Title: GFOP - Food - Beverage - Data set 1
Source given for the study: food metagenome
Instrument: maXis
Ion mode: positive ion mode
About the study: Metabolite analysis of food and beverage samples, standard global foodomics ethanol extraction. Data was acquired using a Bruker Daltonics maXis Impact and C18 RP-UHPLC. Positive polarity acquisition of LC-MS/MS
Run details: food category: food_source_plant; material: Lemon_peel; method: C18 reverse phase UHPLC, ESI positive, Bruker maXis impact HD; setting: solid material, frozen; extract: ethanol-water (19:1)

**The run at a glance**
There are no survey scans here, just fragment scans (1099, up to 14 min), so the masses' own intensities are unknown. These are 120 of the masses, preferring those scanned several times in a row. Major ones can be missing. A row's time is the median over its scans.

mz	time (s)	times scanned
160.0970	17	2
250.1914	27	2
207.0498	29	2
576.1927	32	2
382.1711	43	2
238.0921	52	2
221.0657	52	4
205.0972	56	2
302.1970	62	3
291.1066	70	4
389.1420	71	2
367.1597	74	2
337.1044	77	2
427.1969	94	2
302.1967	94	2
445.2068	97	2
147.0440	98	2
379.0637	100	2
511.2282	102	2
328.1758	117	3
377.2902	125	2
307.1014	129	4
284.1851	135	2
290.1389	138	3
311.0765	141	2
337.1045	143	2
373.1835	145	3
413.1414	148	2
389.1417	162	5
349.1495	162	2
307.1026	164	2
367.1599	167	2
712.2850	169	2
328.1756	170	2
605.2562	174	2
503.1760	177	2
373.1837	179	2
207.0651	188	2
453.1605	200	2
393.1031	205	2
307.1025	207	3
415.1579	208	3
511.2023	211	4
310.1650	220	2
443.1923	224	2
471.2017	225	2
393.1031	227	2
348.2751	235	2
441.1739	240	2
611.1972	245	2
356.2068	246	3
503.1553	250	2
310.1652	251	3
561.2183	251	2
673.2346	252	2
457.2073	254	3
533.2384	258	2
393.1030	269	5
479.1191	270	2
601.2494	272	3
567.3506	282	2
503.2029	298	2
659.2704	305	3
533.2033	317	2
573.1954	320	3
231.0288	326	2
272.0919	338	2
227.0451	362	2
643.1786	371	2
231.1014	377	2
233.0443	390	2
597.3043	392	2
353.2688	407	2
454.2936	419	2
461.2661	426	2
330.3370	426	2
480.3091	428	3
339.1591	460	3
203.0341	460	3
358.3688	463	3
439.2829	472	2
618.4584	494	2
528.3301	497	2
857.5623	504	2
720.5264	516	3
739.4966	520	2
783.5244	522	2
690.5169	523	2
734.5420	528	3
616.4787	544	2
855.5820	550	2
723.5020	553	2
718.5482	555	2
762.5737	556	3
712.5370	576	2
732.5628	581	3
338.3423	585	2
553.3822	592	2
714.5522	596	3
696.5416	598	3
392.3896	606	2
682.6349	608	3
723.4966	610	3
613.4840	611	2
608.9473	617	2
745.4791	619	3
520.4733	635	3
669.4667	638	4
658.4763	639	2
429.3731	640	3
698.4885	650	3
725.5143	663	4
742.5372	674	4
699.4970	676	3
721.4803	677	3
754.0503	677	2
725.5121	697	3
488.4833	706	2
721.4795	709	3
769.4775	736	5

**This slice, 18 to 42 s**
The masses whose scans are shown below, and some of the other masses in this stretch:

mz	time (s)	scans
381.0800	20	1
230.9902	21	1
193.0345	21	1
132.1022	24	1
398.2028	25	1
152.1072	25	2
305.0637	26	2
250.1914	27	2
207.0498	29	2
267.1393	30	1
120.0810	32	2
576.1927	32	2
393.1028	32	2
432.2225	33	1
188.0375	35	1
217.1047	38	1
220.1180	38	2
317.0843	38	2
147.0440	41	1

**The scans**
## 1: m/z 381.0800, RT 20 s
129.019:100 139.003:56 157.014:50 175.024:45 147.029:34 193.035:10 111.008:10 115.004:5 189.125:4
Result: Ion formula probably C15H18NaO10+. This scan alone may not settle the call. Confidence 0.72.
Fragment ions: 193.035: C6H9O7+; 175.024: C6H7O6+; 157.014: C6H5O5+; 147.029: C5H7O5+; 129.019: C5H5O4+; 115.004: C4H3O4+; 111.008: C5H3O3+

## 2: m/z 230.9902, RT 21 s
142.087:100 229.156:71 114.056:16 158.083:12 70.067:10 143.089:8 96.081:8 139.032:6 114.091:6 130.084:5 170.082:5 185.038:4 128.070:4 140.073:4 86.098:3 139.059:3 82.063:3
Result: The ion is C6H8KO7+. This ion alone may not settle the call. Much of the strong signal is not assigned to this ion.

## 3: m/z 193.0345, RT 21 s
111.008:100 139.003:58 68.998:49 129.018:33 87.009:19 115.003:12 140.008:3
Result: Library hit: Citric acid; C6H8O7; [M+H]+; O=C(O)CC(O)(CC(=O)O)C(=O)O.
Fragment ions: 129.018: C5H5O4+ (loss of CH2O2 + H2O); 115.003: C4H3O4+ (loss of C2H6O3); 111.008: C5H3O3+; 87.009: C3H3O3+; 68.998: C3HO2+

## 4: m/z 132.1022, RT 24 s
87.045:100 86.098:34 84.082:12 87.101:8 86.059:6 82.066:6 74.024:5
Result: The ion is C6H14NO2+. This scan alone may not settle the call. Confidence 0.93.
Fragment ions: 87.045: C4H7O2+ (loss of C2H7N); 82.066: C5H8N+; 74.024: C2H4NO2+ (loss of C4H10)

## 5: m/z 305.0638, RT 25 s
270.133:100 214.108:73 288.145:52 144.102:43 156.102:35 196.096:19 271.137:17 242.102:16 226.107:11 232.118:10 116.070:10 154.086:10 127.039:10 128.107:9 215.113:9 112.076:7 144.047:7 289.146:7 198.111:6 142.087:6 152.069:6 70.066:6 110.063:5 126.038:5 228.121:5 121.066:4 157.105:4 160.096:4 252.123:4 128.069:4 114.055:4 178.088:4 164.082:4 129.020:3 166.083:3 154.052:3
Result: Low-mass fragments fit 156.102 C8H14NO2+, 144.102 C7H14NO2+, 128.107 C7H14NO+, 127.039 C6H7O3+, 116.070 C5H10NO2+, 112.076 C6H10NO+.

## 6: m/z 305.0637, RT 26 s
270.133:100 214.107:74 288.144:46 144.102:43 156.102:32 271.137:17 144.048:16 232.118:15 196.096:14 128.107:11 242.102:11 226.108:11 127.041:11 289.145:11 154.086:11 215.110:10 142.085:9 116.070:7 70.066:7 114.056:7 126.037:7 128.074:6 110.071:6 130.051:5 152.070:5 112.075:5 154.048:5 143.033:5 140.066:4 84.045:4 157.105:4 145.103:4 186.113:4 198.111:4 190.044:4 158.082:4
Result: Low-mass fragments fit 156.102 C8H14NO2+, 144.102 C7H14NO2+, 128.107 C7H14NO+, 116.070 C5H10NO2+, 110.071 C5H8N3+.

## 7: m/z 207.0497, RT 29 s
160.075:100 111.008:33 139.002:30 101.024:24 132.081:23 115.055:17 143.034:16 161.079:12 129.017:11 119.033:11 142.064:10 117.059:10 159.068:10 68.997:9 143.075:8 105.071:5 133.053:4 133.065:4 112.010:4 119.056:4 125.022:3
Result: Likely formula C7H10O7 ([M+H]+, ion C7H11O7+). Much of the strong signal is not assigned to this ion.

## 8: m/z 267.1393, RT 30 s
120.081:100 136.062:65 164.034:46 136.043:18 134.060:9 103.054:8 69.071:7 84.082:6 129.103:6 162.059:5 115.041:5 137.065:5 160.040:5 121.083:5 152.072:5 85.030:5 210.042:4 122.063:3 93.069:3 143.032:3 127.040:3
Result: Low-mass fragments fit 136.062 C5H6N5+, 129.103 C6H13N2O+, 103.054 C8H7+. Often a marker: 136.062 (protonated adenine); isomers are possible.

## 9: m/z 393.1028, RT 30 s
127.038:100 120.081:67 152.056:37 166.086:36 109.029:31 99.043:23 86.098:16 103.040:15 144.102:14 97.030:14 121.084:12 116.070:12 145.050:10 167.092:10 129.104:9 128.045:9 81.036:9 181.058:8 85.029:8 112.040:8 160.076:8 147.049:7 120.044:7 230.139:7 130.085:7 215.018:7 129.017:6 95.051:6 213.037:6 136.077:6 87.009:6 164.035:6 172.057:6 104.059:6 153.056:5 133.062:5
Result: Low-mass fragments fit 144.102 C7H14NO2+, 120.081 C8H10N+, 112.040 C5H6NO2+, 109.029 C6H5O2+, 85.029 C4H5O2+. Often a marker: 120.081 (phenylalanine immonium); isomers are possible.

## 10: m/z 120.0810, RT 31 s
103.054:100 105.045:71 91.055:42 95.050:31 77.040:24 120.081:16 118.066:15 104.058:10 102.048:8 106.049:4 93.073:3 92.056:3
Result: The ion is C8H10N+. This scan alone may not settle the call. Confidence 0.98.
Fragment ions: 120.081: precursor; 103.054: C8H7+ (loss of NH3); 91.055: C7H7+ (loss of CH3N)

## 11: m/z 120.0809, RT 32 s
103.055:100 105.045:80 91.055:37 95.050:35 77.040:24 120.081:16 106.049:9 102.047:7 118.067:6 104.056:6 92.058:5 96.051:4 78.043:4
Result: The ion is C8H10N+. This scan alone may not settle the call.

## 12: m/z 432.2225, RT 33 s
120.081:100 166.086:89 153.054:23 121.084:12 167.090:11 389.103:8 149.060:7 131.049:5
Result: Low-mass fragments fit 153.054 C8H9O3+, 120.081 C8H10N+. Often a marker: 120.081 (phenylalanine immonium); isomers are possible.

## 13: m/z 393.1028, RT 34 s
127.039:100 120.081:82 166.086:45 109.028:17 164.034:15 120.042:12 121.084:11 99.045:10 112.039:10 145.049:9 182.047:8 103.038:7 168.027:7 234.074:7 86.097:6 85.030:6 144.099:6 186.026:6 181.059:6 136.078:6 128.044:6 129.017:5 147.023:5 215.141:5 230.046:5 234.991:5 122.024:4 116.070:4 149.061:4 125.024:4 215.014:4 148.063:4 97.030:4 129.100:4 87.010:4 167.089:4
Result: Low-mass fragments fit 127.039 C6H7O3+, 120.081 C8H10N+, 112.039 C5H6NO2+. Often a marker: 120.081 (phenylalanine immonium); isomers are possible.

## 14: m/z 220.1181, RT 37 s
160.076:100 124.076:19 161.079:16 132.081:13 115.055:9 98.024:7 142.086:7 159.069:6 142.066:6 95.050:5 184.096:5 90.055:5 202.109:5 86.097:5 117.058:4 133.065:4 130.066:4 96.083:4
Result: The ion is C9H18NO5+. Much of the strong signal is not assigned to this ion.

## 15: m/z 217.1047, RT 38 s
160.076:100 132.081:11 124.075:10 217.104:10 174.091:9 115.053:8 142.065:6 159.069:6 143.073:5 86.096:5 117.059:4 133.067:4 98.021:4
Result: Not annotated.

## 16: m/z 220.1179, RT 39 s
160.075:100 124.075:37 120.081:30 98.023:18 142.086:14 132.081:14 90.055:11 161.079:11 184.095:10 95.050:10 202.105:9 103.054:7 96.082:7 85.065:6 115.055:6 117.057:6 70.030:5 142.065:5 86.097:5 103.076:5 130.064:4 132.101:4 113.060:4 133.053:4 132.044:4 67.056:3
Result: The ion is C9H18NO5+.

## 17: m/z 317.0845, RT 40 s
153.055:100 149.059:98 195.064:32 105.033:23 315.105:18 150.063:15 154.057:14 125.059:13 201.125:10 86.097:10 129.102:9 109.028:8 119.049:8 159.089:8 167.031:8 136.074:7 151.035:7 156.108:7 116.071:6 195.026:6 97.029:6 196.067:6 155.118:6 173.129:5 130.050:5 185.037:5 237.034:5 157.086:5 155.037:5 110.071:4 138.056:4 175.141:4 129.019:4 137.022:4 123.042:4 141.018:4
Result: Low-mass fragments fit 153.055 C8H9O3+, 130.050 C5H8NO3+, 116.071 C5H10NO2+, 109.028 C6H5O2+, 97.029 C5H5O2+, 86.097 C5H12N+.

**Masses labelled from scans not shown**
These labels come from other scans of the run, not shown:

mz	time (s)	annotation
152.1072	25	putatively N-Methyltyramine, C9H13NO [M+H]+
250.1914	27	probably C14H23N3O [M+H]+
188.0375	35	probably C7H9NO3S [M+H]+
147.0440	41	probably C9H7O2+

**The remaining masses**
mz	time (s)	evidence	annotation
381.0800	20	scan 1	tentatively C15H18NaO10+
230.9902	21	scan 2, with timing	probably [M+K]+ of the molecule that gives 193.0345 (putatively Citric acid)
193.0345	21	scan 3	putatively Citric acid, C6H8O7 [M+H]+
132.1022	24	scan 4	probably C6H14NO2+
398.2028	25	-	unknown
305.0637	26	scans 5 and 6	unknown
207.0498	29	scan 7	probably C7H10O7 [M+H]+ (the spectrum may be mixed)
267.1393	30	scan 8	unknown
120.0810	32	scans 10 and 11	probably C8H10N+
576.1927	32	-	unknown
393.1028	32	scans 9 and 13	unknown
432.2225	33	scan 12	unknown
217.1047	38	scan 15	unknown
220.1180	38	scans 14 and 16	probably C9H18NO5+ (the spectrum may be mixed)
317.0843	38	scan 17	unknown

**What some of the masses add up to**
- At 21 s, 2 masses probably come from one molecule, putatively Citric acid (C6H8O7): 193.0345 [M+H]+ and 230.9902 [M+K]+.